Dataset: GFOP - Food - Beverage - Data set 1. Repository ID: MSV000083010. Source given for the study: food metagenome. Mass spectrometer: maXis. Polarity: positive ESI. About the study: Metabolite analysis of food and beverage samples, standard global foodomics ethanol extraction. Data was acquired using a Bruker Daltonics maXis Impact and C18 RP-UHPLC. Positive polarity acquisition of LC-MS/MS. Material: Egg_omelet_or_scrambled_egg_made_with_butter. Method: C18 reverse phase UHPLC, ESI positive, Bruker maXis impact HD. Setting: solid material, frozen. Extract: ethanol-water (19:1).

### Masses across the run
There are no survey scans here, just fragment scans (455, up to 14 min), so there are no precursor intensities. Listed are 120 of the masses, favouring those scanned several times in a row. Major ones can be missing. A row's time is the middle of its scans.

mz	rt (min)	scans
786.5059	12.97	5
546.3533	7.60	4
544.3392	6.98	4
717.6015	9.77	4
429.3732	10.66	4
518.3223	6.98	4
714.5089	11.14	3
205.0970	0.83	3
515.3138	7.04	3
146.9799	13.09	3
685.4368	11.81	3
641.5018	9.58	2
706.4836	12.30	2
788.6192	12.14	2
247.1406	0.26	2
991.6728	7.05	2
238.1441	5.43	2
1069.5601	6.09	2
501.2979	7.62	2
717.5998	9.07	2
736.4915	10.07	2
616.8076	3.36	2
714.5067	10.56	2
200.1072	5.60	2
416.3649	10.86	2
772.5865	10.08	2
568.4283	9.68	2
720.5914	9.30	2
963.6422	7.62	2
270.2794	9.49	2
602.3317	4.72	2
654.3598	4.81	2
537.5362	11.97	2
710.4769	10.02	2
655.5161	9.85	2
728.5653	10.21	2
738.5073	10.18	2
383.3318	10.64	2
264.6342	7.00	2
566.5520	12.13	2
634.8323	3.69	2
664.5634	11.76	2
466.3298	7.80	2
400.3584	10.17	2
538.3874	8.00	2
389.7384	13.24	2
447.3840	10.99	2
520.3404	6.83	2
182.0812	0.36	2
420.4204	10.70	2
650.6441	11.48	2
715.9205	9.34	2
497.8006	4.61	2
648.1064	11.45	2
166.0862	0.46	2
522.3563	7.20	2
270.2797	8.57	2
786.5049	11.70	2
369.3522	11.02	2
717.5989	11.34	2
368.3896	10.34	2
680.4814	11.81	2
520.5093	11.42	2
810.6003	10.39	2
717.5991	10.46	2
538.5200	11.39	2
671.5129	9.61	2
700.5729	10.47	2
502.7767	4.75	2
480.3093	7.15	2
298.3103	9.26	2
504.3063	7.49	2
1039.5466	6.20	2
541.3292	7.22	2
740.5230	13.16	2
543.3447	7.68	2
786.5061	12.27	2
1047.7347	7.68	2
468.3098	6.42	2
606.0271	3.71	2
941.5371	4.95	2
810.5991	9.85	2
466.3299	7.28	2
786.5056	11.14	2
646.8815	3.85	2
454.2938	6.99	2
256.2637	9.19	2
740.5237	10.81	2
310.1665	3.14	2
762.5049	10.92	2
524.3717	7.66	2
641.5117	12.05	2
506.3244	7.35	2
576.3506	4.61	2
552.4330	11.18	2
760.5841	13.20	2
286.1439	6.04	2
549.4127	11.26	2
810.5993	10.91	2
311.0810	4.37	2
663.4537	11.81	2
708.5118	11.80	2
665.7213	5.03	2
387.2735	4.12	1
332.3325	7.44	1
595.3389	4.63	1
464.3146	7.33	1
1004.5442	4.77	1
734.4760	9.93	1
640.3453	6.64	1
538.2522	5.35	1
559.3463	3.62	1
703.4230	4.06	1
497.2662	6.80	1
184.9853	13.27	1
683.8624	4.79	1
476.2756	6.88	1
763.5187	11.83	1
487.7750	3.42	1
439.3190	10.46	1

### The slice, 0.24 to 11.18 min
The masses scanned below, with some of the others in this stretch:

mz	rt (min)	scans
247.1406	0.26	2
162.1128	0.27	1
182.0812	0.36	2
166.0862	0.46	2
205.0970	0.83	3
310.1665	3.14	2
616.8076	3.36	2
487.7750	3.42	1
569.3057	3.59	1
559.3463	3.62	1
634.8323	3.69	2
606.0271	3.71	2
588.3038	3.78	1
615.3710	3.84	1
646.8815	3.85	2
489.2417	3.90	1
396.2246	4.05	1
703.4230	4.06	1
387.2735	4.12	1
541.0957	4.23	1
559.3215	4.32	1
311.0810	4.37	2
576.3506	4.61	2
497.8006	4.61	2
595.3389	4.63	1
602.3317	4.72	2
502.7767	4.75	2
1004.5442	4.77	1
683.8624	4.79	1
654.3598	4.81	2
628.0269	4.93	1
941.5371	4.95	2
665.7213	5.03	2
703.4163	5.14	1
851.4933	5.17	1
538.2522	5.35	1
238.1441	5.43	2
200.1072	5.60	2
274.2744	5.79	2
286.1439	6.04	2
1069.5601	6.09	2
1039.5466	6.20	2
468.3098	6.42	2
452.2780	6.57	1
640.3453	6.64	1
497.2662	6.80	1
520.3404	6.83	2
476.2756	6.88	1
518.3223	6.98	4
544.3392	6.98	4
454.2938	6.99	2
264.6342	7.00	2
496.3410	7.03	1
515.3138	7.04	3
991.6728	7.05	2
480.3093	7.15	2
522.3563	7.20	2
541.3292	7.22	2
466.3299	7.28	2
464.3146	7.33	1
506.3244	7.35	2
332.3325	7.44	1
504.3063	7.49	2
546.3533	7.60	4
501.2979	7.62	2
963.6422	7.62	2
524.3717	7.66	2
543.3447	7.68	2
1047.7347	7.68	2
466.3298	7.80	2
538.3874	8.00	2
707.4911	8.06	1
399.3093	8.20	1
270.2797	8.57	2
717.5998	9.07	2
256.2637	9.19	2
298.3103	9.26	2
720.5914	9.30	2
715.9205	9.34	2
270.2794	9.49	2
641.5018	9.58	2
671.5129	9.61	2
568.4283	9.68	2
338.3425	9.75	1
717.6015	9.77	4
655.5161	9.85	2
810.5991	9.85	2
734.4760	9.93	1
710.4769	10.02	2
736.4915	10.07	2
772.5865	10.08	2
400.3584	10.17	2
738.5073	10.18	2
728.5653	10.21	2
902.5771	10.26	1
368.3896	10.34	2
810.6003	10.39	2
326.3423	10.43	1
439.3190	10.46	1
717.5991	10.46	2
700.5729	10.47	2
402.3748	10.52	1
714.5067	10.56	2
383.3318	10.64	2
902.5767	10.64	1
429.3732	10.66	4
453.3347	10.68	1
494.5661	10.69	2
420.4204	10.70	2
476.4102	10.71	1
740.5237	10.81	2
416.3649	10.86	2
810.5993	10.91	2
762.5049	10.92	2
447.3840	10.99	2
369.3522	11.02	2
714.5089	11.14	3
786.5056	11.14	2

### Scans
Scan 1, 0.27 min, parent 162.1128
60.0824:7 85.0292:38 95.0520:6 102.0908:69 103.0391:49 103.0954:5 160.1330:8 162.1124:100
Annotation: Ion formula C7H16NO3+; adduct and structure open. Estimated probability 0.98. Likely class: Organonitrogen compounds. This scan alone may not settle the call.
Assigned peaks: m/z 162.1124 C7H16NO3+ precursor | m/z 103.0391 C4H7O3+ (C3H9N lost) | m/z 102.0908 C5H12NO+ (C2H4O2 lost) | m/z 85.0292 C4H5O2+

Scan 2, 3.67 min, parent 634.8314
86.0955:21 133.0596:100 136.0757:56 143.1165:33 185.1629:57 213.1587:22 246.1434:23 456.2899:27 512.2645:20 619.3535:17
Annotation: Low-mass fragments fit 136.0757 C8H10NO+.

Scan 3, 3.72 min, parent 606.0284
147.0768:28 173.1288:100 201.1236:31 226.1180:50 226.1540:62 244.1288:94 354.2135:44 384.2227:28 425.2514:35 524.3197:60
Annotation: Not annotated.

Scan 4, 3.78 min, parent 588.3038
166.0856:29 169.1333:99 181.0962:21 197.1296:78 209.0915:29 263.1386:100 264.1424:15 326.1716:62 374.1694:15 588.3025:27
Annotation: [M+H]+ of C29H41N5O8; probably CC(C)C(NC(=O)C1CCCN1)C(=O)NC(CCC(=O)O)C(=O)N1CCCC1C(=O)NC(Cc1ccccc1)C(=O)O or a near isomer. Estimated probability 0.80.
Assigned peaks: m/z 588.3025 C29H42N5O8+ precursor | m/z 374.1694 C19H24N3O5+ | m/z 326.1716 C15H24N3O5+ | m/z 263.1386 C14H19N2O3+ | m/z 209.0915 C10H13N2O3+ | m/z 181.0962 C9H13N2O2+ | m/z 169.1333 C9H17N2O+ | m/z 166.0856 C9H12NO2+

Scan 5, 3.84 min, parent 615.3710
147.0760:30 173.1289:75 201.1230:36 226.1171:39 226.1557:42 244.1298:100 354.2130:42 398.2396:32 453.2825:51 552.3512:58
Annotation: Likely formula C28H50N6O9 ([M+H]+, ion C28H51N6O9+). This scan alone may not settle the call. Estimated probability 0.79.
Assigned peaks: m/z 244.1298 C10H18N3O4+ | m/z 226.1557 C11H20N3O2+ | m/z 226.1171 C8H14N6O2+• | m/z 201.1230 C9H17N2O3+ | m/z 173.1289 C8H17N2O2+ | m/z 147.0760 C5H11N2O3+
Candidates for C28H50N6O9 [M+H]+, with the chance of each: 15% CC(C)CC(N)C(=O)NC(CCC(=O)O)C(=O)NC(CCC(N)=O)C(=O)NC(CC(C)C)C(=O)NC(CC(C)C)C(=O)O | 85% not listed

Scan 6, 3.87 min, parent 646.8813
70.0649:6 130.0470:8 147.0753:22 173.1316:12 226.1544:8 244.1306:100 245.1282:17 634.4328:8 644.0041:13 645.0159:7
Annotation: Low-mass fragments fit 173.1316 C13H17+, 70.0649 C4H8N+.

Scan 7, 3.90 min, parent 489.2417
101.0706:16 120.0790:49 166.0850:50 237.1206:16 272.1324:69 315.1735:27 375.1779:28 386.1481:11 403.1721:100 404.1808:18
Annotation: Low-mass fragments fit 101.0706 C4H9N2O+.

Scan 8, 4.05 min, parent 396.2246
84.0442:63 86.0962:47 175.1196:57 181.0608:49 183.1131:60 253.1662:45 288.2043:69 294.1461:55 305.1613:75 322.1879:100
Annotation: Precursor loses C3H9NO2 to 305.1613. Low-mass fragments fit 86.0962 C5H12N+, 84.0442 C4H6NO+.

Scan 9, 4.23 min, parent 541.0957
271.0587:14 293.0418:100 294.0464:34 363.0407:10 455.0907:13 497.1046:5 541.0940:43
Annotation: [M+Na]+ of C24H22O13; probably Malonylgenistin, O=C(O)CC(=O)OCC1OC(Oc2cc(O)c3c(=O)c(-c4ccc(O)cc4)coc3c2)C(O)C(O)C1O or a near isomer. Estimated probability 0.75.
Assigned peaks: m/z 541.0940 C24H22NaO13+ precursor | m/z 497.1046 C23H22NaO11+ (CO2 lost) | m/z 293.0418 C15H10NaO5+
Candidates for C24H22O13 [M+Na]+, with the chance of each: 23% Malonylgenistin, O=C(O)CC(=O)OCC1OC(Oc2cc(O)c3c(=O)c(-c4ccc(O)cc4)coc3c2)C(O)C(O)C1O | 16% O=C(O)CC(=O)OCC1OC(Oc2cc(O)c3c(=O)cc(-c4ccc(O)cc4)oc3c2)C(O)C(O)C1O | 61% not listed

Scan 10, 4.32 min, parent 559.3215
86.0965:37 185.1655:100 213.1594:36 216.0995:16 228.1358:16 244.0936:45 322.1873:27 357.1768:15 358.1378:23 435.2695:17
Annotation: Low-mass fragments fit 86.0965 C5H12N+.

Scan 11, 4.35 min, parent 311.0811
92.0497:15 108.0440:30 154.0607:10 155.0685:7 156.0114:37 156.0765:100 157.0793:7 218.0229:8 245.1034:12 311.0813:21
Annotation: Likely Sulfadimethoxine, COc1cc(NS(=O)(=O)c2ccc(N)cc2)nc(OC)n1 (C12H14N4O4S, [M+H]+). Estimated probability 0.79.
Assigned peaks: m/z 311.0813 C12H15N4O4S+ precursor | m/z 245.1034 C12H13N4O2+ (H2O2S lost) | m/z 218.0229 C6H8N3O4S+ (piece *S(=O)(=O)Nc1cc(OC)nc(OC)n1) | m/z 156.0765 C6H10N3O2+ (piece *Nc1cc(OC)nc(OC)n1) | m/z 156.0114 C6H6NO2S+ (piece *S(=O)(=O)c1ccc(N)cc1) | m/z 154.0607 C6H8N3O2+ (piece *Nc1cc(OC)nc(OC)n1) | m/z 108.0440 C6H6NO+ | m/z 92.0497 C6H6N+ (piece *c1ccc(N)cc1)
Candidates for C12H14N4O4S [M+H]+, with the chance of each: 79% Sulfadimethoxine, COc1cc(NS(=O)(=O)c2ccc(N)cc2)nc(OC)n1 | 9% sulphamoprine, COc1cc(OC)nc(NS(=O)(=O)c2ccc(N)cc2)n1 | 5% Sulfadoxine, COc1ncnc(NS(=O)(=O)c2ccc(N)cc2)c1OC | 7% not listed

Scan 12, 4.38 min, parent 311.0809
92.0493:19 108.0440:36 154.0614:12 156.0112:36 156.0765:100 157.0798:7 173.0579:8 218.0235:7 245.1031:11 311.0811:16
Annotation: Likely Sulfadimethoxine, COc1cc(NS(=O)(=O)c2ccc(N)cc2)nc(OC)n1 (C12H14N4O4S, [M+H]+). Estimated probability 0.79. Likely class: Benzene and substituted derivatives.
Assigned peaks: m/z 311.0811 C12H15N4O4S+ precursor | m/z 245.1031 C12H13N4O2+ (H2O2S lost) | m/z 218.0235 C6H8N3O4S+ (piece *S(=O)(=O)Nc1cc(OC)nc(OC)n1) | m/z 156.0765 C6H10N3O2+ (piece *Nc1cc(OC)nc(OC)n1) | m/z 156.0112 C6H6NO2S+ (piece *S(=O)(=O)c1ccc(N)cc1) | m/z 154.0614 C6H8N3O2+ (piece *Nc1cc(OC)nc(OC)n1) | m/z 108.0440 C6H6NO+ | m/z 92.0493 C6H6N+ (piece *c1ccc(N)cc1)
Candidates for C12H14N4O4S [M+H]+, with the chance of each: 79% Sulfadimethoxine, COc1cc(NS(=O)(=O)c2ccc(N)cc2)nc(OC)n1 | 9% sulphamoprine, COc1cc(OC)nc(NS(=O)(=O)c2ccc(N)cc2)n1 | 5% Sulfadoxine, COc1ncnc(NS(=O)(=O)c2ccc(N)cc2)c1OC | 7% not listed

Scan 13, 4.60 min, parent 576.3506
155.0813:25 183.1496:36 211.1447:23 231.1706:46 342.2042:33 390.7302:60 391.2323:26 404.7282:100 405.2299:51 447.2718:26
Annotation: Best ion formula, uncertain: C28H46N7O6+. This spectrum alone may not be enough to confirm it. Estimated probability 0.72.
Assigned peaks: m/z 342.2042 C17H24N7O+ | m/z 231.1706 C11H23N2O3+ | m/z 211.1447 C11H19N2O2+ | m/z 183.1496 C10H19N2O+ | m/z 155.0813 C7H11N2O2+

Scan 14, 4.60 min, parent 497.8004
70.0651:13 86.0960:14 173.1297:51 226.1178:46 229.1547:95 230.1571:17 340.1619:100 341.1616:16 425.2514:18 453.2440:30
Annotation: Low-mass fragments fit 86.0960 C5H12N+, 70.0651 C4H8N+.

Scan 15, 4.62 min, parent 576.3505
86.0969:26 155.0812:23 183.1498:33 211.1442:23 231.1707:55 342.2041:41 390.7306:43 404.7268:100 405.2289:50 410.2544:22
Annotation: Best ion formula, uncertain: C28H46N7O6+. This spectrum alone may not be enough to confirm it. Estimated probability 0.71.
Assigned peaks: m/z 342.2041 C17H24N7O+ | m/z 231.1707 C11H23N2O3+ | m/z 211.1442 C11H19N2O2+ | m/z 183.1498 C10H19N2O+ | m/z 155.0812 C7H11N2O2+ | m/z 86.0969 C5H12N+

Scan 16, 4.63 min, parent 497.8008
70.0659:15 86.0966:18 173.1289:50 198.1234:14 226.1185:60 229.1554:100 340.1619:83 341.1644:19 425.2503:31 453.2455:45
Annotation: Low-mass fragments fit 86.0966 C5H12N+.

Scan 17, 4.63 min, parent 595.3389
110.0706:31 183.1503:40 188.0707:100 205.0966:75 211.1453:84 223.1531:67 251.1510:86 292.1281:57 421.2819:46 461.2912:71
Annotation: Low-mass fragments fit 110.0706 C5H8N3+.

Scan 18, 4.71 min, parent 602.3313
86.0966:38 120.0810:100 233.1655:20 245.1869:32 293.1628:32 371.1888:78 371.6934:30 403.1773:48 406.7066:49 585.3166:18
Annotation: Low-mass fragments fit 120.0810 C8H10N+, 86.0966 C5H12N+.

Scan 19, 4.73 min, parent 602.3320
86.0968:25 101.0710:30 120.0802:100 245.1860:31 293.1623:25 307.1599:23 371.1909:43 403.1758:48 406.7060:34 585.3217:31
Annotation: Low-mass fragments fit 120.0802 C8H10N+, 101.0710 C4H9N2O+, 86.0968 C5H12N+.

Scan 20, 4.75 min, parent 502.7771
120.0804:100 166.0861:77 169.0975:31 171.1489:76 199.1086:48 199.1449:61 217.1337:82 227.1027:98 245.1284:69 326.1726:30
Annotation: Low-mass fragments fit 171.1489 C9H19N2O+, 120.0804 C8H10N+.

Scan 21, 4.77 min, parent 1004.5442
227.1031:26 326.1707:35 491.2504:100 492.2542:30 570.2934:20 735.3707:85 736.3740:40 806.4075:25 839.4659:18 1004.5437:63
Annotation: Best ion formula, uncertain: C51H74N9O12+. Estimated probability 0.58.

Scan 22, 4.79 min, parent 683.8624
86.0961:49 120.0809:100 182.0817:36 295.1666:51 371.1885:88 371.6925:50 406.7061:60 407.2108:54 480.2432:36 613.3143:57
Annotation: Low-mass fragments fit 120.0809 C8H10N+, 86.0961 C5H12N+.

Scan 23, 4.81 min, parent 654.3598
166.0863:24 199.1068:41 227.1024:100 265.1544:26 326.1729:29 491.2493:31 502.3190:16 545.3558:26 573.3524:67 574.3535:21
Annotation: Unassigned.

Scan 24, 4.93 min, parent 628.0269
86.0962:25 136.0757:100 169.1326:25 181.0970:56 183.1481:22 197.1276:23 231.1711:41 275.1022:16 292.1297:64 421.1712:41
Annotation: Low-mass fragments fit 136.0757 C8H10NO+, 86.0962 C5H12N+.

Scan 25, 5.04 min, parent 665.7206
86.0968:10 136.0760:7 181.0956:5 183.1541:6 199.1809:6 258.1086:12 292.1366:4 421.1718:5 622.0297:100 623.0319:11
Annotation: Low-mass fragments fit 136.0760 C8H10NO+, 86.0968 C5H12N+.

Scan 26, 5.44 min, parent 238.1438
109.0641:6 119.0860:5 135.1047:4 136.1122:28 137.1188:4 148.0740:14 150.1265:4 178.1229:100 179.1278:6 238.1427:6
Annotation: Likely formula C13H19NO3 ([M+H]+, ion C13H20NO3+). Estimated probability 0.86.
Assigned peaks: m/z 238.1427 C13H20NO3+ precursor | m/z 178.1229 C11H16NO+ (C2H4O2 lost) | m/z 136.1122 C9H14N+ | m/z 119.0860 C9H11+ | m/z 109.0641 C7H9O+

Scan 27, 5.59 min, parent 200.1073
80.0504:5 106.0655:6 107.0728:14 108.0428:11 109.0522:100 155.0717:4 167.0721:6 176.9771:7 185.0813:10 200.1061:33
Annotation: [M+H]+ of C13H13NO; a weak lead is 3-(4-methylanilino)phenol, Cc1ccc(Nc2cccc(O)c2)cc1 or something close to it. Estimated probability 0.50. Likely class: Benzene and substituted derivatives.
Assigned peaks: m/z 200.1061 C13H14NO+ precursor | m/z 109.0522 C6H7NO+• | m/z 107.0728 C7H9N+• | m/z 106.0655 C7H8N+ (C6H6O lost)

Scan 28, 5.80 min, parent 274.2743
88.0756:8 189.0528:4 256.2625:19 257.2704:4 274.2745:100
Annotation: Ion formula C16H36NO2+; adduct and structure open. Estimated probability 1.00.
Assigned peaks: m/z 274.2745 C16H36NO2+ precursor | m/z 256.2625 C16H34NO+ (H2O lost) | m/z 88.0756 C4H10NO+

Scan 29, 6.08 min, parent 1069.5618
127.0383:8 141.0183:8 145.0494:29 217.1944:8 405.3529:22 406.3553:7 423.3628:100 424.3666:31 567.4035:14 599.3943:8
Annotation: [M+H]+ of C54H84O21; probably Soyasaponin bg, CC1=C(O)C(=O)CC(OC2CC(C)(C)CC3C4=CCC5C6(C)CCC(OC7OC(C(=O)O)C(O)C(O)C7OC7OC(CO)C(O)C(O)C7OC7OC(C)C(O)C(O)C7O)C(C)(CO)C6CCC5(C)C4(C)CCC23C)O1 or a near isomer. Estimated probability 0.72.
Assigned peaks: m/z 599.3943 C36H55O7+ | m/z 423.3628 C30H47O+ | m/z 405.3529 C30H45+ | m/z 217.1944 C16H25+ | m/z 145.0494 C6H9O4+ | m/z 141.0183 C6H5O4+ | m/z 127.0383 C6H7O3+

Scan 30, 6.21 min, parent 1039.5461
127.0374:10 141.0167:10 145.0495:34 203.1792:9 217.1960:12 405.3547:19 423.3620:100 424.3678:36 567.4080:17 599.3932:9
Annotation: [M+H]+ of C53H82O20; probably 3-Rha(1-2)Ara(1-2)GluA-22-DDMP Soyasaponenol B (NMR), CC1=C(O)C(=O)CC(OC2CC(C)(C)CC3C4=CCC5C6(C)CCC(OC7OC(C(=O)O)C(O)C(O)C7OC7OCC(O)C(O)C7OC7OC(C)C(O)C(O)C7O)C(C)(CO)C6CCC5(C)C4(C)CCC23C)O1 or a near isomer. Estimated probability 0.79. Likely class: Organooxygen compounds.
Assigned peaks: m/z 599.3932 C36H55O7+ | m/z 423.3620 C30H47O+ | m/z 203.1792 C15H23+ | m/z 145.0495 C6H9O4+

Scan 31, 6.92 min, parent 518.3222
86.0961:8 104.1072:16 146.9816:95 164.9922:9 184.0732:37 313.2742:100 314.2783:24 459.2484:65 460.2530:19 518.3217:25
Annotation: Tentatively the lipid LPC 16:0 (C24H50NO7P, [M+Na]+). Estimated probability 0.69.
Assigned peaks: m/z 459.2484 C21H41NaO7P+ (C3H9N lost) | m/z 313.2742 C19H37O3+ | m/z 164.9922 C2H7NaO5P+ | m/z 146.9816 C2H5NaO4P+ | m/z 104.1072 C5H14NO+ | m/z 86.0961 C5H12N+

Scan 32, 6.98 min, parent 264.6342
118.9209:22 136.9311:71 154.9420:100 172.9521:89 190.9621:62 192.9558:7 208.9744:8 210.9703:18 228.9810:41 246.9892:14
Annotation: Likely inorganic or metal-containing ion. Estimated probability 0.80.

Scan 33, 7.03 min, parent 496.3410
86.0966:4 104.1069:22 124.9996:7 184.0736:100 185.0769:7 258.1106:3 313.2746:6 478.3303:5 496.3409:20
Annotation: Elutes with scan 31, and the two masses fit one molecule, C24H50NO7P, as [M+Na]+ there and [M+H]+ here. lysophosphatidylcholine; LPC 16:0; C24H50NO7P; [M+H]+.
Assigned peaks: m/z 496.3409 C24H51NO7P+ precursor | m/z 478.3303 C24H49NO6P+ (H2O lost) | m/z 313.2746 C19H37O3+ | m/z 184.0736 C5H15NO4P+ | m/z 124.9996 C2H6O4P+ | m/z 104.1069 C5H14NO+ | m/z 86.0966 C5H12N+

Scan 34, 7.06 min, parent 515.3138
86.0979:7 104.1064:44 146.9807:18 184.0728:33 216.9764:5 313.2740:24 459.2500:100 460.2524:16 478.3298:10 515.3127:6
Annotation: Precursor loses C4H8 to 459.2500. Low-mass fragments fit 104.1064 C5H14NO+.

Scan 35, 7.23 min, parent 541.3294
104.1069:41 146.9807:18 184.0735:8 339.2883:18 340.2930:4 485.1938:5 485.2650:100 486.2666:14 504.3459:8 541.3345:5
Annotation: Precursor loses C4H8 to 485.2650. Low-mass fragments fit 104.1069 C5H14NO+.

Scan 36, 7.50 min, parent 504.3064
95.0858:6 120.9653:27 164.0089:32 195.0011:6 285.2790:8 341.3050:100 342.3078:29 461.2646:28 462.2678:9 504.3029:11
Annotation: Likely the lipid LPE 18:0 (C23H48NO7P, [M+Na]+). Estimated probability 0.76.
Assigned peaks: m/z 504.3029 C23H48NNaO7P+ precursor | m/z 461.2646 C21H43NaO7P+ (C2H5N lost) | m/z 341.3050 C21H41O3+ | m/z 285.2790 C18H37O2+ | m/z 164.0089 C2H8NNaO4P+ | m/z 95.0858 C7H11+

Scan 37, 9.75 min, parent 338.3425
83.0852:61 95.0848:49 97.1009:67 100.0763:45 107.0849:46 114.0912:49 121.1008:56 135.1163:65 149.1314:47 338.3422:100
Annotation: Likely formula C22H43NO ([M+H]+, ion C22H44NO+). Estimated probability 0.97. Likely class: Fatty Acyls.
Assigned peaks: m/z 338.3422 C22H44NO+ precursor | m/z 149.1314 C11H17+ | m/z 135.1163 C10H15+ | m/z 121.1008 C9H13+ | m/z 114.0912 C6H12NO+ | m/z 107.0849 C8H11+ | m/z 100.0763 C5H10NO+ | m/z 97.1009 C7H13+ | m/z 95.0848 C7H11+ | m/z 83.0852 C6H11+

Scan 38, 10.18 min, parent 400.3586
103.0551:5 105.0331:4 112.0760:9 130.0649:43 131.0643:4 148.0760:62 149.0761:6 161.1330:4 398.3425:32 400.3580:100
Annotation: Candidate ion formulas, none certain: C27H46NO+, score 0.91. If right, neutral C27H45NO, [M+H]+. If C27H46NO+: assigned product ions: 161.1330 C12H17+, 148.0760 C9H10NO+, 130.0649 C9H8N+, 112.0760 C6H10NO+, 105.0331 C7H5O+, 103.0551 C8H7+.

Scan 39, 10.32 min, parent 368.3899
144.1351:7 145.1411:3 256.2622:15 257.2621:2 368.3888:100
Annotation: Best ion formula, uncertain: C24H50NO+. Estimated probability 0.90.
Assigned peaks: m/z 368.3888 C24H50NO+ precursor | m/z 256.2622 C16H34NO+
Candidates for C24H49NO [M+H]+, with the chance of each: 22% N-octylhexadecanamide, CCCCCCCCCCCCCCCC(=O)NCCCCCCCC | 78% not listed

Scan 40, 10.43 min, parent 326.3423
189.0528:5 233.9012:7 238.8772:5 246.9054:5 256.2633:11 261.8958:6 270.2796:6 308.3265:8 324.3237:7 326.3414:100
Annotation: Best ion formula, uncertain: C21H44NO+.

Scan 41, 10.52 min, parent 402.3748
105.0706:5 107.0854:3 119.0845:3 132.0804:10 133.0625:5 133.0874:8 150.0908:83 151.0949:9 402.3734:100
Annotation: Likely formula C27H47NO ([M+H]+, ion C27H48NO+). Estimated probability 0.78.
Assigned peaks: m/z 402.3734 C27H48NO+ precursor | m/z 150.0908 C9H12NO+ | m/z 132.0804 C9H10N+ | m/z 105.0706 C8H9+
Candidates for C27H47NO [M+H]+, with the chance of each: 18% N-octadecyl-3-phenylpropanamide, CCCCCCCCCCCCCCCCCCNC(=O)CCc1ccccc1 | 11% CCCCCCCCCCCCCCCCCCNC(=O)c1ccc(CC)cc1 (in silico) | 71% not listed

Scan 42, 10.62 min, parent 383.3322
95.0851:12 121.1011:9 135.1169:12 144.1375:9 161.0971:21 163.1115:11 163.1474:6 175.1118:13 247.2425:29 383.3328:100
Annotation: Low-mass fragments fit 163.1474 C12H19+, 163.1115 C11H15O+, 135.1169 C10H15+, 121.1011 C9H13+, 95.0851 C7H11+.

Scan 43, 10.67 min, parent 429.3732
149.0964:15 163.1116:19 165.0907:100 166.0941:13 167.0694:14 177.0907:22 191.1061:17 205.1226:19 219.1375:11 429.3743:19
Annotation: Likely formula C29H48O2 ([M+H]+, ion C29H49O2+). Estimated probability 0.72. Likely class: Prenol lipids.
Assigned peaks: m/z 429.3743 C29H49O2+ precursor | m/z 219.1375 C14H19O2+ | m/z 205.1226 C13H17O2+ | m/z 191.1061 C12H15O2+ | m/z 177.0907 C11H13O2+ | m/z 165.0907 C10H13O2+ | m/z 163.1116 C11H15O+ | m/z 149.0964 C10H13O+

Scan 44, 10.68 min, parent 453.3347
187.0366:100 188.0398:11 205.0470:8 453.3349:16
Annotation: Best ion formula, uncertain: C28H46NaO3+. Estimated probability 0.58.
Assigned peaks: m/z 453.3349 C28H46NaO3+ precursor | m/z 187.0366 C9H8NaO3+
Candidates for C28H46O3 [M+Na]+, with the chance of each: 11% Cc1c(O)cc2c(c1C=O)OC(C)(CCCC(C)CCCC(C)CCCC(C)C)CC2 | 10% Cc1cc(O)c(C=O)c2c1OC(C)(CCCC(C)CCCC(C)CCCC(C)C)CC2 | 6% CC(=O)c1c(O)ccc2c1OC(C)(CCCC(C)CCCC(C)CCCC(C)C)CC2 | 4% CC(=O)c1cc2c(cc1O)OC(C)(CCCC(C)CCCC(C)CCCC(C)C)CC2 | 69% not listed

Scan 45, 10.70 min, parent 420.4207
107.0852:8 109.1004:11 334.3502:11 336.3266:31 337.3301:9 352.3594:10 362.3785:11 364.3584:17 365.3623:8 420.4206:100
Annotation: Precursor loses C4H8 to 364.3584. Candidate ion formulas, none certain: C28H54NO+, score 0.94. If right, neutral C28H53NO, [M+H]+. If C28H54NO+: peaks explained: 364.3584 C24H46NO+, 362.3785 C25H48N+, 336.3266 C22H42NO+, 109.1004 C8H13+, 107.0852 C8H11+.

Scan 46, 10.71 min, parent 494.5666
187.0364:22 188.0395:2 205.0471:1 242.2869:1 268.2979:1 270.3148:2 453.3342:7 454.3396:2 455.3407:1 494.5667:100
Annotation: Best ion formula, uncertain: C34H72N+. This scan alone may not settle the call.

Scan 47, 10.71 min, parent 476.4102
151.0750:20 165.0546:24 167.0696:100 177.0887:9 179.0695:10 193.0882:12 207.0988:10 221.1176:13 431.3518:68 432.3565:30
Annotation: Precursor loses C2H7N to 431.3518. Candidate ion formulas, none certain: C30H54NO3+, score 0.60. If right, neutral C30H53NO3, [M+H]+. If C30H54NO3+: peaks explained: 431.3518 C28H47O3+, 221.1176 C13H17O3+, 179.0695 C10H11O3+, 167.0696 C9H11O3+, 165.0546 C9H9O3+, 151.0750 C9H11O2+.

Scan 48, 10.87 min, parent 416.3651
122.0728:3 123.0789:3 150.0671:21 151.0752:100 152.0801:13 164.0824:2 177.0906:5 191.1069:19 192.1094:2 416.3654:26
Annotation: Candidate ion formulas, none certain: C24H51NO2P+, score 0.11.

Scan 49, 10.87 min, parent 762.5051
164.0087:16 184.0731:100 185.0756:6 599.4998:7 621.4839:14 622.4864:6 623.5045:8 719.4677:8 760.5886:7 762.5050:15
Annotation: Best ion formula, uncertain: C41H74NNaO8P+. Estimated probability 0.64. Likely class: Glycerophospholipids.
Assigned peaks: m/z 762.5050 C41H74NNaO8P+ precursor | m/z 621.4839 C39H66NaO4+ | m/z 599.4998 C37H68NaO4+ | m/z 164.0087 C2H8NNaO4P+

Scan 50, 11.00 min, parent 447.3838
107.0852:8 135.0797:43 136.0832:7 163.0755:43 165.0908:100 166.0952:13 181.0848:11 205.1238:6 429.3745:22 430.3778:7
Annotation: Likely formula C29H50O3 ([M+H]+, ion C29H51O3+). Estimated probability 0.86.
Assigned peaks: m/z 181.0848 C10H13O3+ | m/z 165.0908 C10H13O2+ | m/z 163.0755 C10H11O2+ | m/z 135.0797 C9H11O+ | m/z 107.0852 C8H11+
Candidates for C29H50O3 [M+H]+, with the chance of each: 50% Tocopherylquinone, CC1=C(C)C(=O)C(CCC(C)(O)CCCC(C)CCCC(C)CCCC(C)C)=C(C)C1=O | 6% CC1=C(C)C(=O)C2(CCC(C)CCCC(C)CCCC(C)CCCC(C)C)OC2(C)C1=O | 6% CC1=C(C)C2=C(CCC(C)(CCCC(C)CCCC(C)CCCC(C)C)O2)C(C)(O)C1=O | 5% Cc1c(O)c(C)c2c(c1CO)OC(C)(CCCC(C)CCCC(C)CCCC(C)C)CC2 | 4% CC1=C(C)C(C)(O)C(=O)C2=C1OC(C)(CCCC(C)CCCC(C)CCCC(C)C)CC2 | 29% not listed

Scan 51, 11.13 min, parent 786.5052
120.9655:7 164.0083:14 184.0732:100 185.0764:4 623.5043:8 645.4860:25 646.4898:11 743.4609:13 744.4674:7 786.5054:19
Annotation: Ion formula C43H74NNaO8P+; adduct and structure open. Estimated probability 0.98. Likely class: Glycerophospholipids.
Assigned peaks: m/z 786.5054 C43H74NNaO8P+ precursor | m/z 743.4609 C41H69NaO8P+ (C2H5N lost) | m/z 623.5043 C41H67O4+ | m/z 164.0083 C2H8NNaO4P+

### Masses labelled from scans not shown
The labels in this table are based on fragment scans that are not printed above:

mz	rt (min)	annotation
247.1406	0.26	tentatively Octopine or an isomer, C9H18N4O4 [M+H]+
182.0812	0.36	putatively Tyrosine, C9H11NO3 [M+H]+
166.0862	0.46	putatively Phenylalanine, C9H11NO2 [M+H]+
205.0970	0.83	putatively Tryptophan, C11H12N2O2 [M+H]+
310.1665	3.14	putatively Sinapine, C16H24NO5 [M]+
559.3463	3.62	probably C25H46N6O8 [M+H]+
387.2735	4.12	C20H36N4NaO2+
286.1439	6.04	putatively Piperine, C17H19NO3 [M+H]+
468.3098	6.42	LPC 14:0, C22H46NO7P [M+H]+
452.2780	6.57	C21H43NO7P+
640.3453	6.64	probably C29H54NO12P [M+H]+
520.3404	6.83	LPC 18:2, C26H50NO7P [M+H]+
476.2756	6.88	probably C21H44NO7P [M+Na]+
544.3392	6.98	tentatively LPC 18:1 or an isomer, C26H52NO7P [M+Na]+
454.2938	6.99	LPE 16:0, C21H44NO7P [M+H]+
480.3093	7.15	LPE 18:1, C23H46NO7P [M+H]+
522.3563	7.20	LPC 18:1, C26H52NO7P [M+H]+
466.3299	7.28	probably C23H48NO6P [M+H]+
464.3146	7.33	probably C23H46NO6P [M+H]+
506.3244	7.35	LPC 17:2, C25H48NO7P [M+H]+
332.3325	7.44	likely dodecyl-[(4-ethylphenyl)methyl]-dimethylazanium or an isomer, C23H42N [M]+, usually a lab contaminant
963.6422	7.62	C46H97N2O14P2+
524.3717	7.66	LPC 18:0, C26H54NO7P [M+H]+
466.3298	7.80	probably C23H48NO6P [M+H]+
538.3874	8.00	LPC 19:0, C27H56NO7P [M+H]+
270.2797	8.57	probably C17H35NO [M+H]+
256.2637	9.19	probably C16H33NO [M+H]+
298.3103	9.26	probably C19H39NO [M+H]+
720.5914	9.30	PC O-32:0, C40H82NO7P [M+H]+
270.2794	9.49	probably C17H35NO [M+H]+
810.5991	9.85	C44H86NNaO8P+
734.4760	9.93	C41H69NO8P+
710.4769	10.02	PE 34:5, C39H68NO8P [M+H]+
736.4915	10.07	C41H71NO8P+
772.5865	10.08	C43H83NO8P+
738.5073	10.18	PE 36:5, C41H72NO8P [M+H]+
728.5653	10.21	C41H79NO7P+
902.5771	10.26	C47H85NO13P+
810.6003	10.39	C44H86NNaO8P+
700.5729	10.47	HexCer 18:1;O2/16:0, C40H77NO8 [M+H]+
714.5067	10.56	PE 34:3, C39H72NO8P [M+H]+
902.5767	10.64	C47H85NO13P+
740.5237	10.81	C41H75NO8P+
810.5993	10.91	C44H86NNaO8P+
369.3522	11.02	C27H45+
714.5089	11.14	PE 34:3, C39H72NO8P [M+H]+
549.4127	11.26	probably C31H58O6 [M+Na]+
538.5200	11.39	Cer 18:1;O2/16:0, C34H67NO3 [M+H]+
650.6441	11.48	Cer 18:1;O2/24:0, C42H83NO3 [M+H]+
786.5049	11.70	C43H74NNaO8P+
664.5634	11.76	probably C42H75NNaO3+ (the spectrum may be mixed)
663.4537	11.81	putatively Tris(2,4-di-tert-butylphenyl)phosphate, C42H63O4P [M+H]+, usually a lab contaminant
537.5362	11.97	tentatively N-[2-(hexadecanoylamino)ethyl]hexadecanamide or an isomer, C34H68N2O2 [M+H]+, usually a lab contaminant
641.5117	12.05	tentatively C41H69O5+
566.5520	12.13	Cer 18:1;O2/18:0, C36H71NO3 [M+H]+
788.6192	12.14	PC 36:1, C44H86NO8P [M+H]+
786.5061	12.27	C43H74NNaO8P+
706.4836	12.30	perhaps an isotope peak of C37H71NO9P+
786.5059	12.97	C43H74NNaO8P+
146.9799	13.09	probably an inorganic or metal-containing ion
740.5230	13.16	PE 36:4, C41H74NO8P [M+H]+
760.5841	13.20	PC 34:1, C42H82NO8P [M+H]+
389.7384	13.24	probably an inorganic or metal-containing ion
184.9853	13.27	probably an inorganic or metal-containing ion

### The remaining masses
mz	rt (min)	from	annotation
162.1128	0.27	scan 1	probably C7H16NO3+
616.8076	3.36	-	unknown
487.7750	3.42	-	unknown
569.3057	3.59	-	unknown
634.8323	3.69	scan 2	unknown
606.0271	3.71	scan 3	unknown
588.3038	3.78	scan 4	likely CC(C)C(NC(=O)C1CCCN1)C(=O)NC(CCC(=O)O)C(=O)N1CCCC1C(=O)NC(Cc1ccccc1)C(=O)O or an isomer, C29H41N5O8 [M+H]+
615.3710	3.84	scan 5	probably C28H50N6O9 [M+H]+
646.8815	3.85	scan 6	unknown
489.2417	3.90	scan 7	unknown
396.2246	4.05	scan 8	unknown
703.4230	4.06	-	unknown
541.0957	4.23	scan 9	likely Malonylgenistin or an isomer, C24H22O13 [M+Na]+
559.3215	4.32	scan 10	unknown
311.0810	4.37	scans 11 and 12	likely Sulfadimethoxine, C12H14N4O4S [M+H]+, often an added standard
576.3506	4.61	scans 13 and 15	tentatively C28H46N7O6+
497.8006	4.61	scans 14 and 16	unknown
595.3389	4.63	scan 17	unknown
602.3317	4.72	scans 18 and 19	unknown
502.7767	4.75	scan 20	unknown
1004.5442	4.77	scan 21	tentatively C51H74N9O12+
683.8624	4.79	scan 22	unknown
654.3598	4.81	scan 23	unknown
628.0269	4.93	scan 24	unknown
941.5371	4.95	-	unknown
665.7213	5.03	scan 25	unknown
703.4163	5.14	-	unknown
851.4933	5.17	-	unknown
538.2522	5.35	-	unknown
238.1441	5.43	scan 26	probably C13H19NO3 [M+H]+
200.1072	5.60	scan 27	tentatively 3-(4-methylanilino)phenol or an isomer, C13H13NO [M+H]+
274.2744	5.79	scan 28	C16H36NO2+
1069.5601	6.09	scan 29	likely Soyasaponin bg or an isomer, C54H84O21 [M+H]+
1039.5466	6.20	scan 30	likely 3-Rha(1-2)Ara(1-2)GluA-22-DDMP Soyasaponenol B (NMR) or an isomer, C53H82O20 [M+H]+
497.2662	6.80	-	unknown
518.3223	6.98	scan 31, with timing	probably [M+Na]+ of the molecule that gives 496.3410 (LPC 16:0)
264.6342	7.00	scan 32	probably an inorganic or metal-containing ion
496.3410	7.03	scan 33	LPC 16:0, C24H50NO7P [M+H]+
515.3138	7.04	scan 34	unknown
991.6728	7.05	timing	probably [2M+H]+ of the molecule that gives 496.3410 (LPC 16:0)
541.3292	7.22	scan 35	unknown
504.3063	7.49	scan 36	likely LPE 18:0, C23H48NO7P [M+Na]+
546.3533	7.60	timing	probably [M+Na]+ of the molecule that gives 524.3717 (LPC 18:0)
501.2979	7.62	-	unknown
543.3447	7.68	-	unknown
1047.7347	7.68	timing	probably [2M+H]+ of the molecule that gives 524.3717 (LPC 18:0)
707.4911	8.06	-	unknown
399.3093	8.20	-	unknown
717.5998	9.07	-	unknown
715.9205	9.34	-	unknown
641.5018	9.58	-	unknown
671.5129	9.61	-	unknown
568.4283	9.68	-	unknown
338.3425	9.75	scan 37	probably C22H43NO [M+H]+
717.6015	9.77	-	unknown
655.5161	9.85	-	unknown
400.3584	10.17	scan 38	unknown
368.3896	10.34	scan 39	tentatively C24H50NO+
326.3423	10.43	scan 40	tentatively C21H44NO+
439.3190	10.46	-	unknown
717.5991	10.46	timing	probably [M+NH4]+ of the molecule that gives 700.5729 (HexCer 18:1;O2/16:0)
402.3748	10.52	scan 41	probably C27H47NO [M+H]+
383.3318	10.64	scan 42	unknown
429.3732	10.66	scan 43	probably C29H48O2 [M+H]+
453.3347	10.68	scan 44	tentatively C28H46NaO3+
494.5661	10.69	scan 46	tentatively C34H72N+
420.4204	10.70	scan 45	unknown
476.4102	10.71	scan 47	unknown
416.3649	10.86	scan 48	unknown
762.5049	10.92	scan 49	tentatively C41H74NNaO8P+
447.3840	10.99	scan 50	probably C29H50O3 [M+H]+
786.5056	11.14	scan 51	C43H74NNaO8P+
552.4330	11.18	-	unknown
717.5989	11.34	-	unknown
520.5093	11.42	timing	probably [M+H-H2O]+ of the molecule that gives 538.5200 (Cer 18:1;O2/16:0)
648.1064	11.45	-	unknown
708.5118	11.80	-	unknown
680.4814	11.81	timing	probably [M+NH4]+ of the molecule that gives 663.4537 (putatively Tris(2,4-di-tert-butylphenyl)phosphate), usually a lab contaminant
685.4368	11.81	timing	probably [M+Na]+ of the molecule that gives 663.4537 (putatively Tris(2,4-di-tert-butylphenyl)phosphate), usually a lab contaminant
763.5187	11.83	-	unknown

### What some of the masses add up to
- At 7.03 min, 3 masses probably come from one molecule, LPC 16:0 (C24H50NO7P): 496.3410 [M+H]+, 518.3223 [M+Na]+ and 991.6728 [2M+H]+.
- At 7.66 min, 3 masses probably come from one molecule, LPC 18:0 (C26H54NO7P): 524.3717 [M+H]+, 546.3533 [M+Na]+ and 1047.7347 [2M+H]+.
- At 10.47 min, 2 masses probably come from one molecule, HexCer 18:1;O2/16:0 (C40H77NO8): 700.5729 [M+H]+ and 717.5991 [M+NH4]+.
- At 11.39 min, 2 masses probably come from one molecule, Cer 18:1;O2/16:0 (C34H67NO3): 538.5200 [M+H]+ and 520.5093 [M+H-H2O]+.
- At 11.81 min, 3 masses probably come from one molecule, putatively Tris(2,4-di-tert-butylphenyl)phosphate (C42H63O4P), usually a lab contaminant: 663.4537 [M+H]+, 685.4368 [M+Na]+ and 680.4814 [M+NH4]+.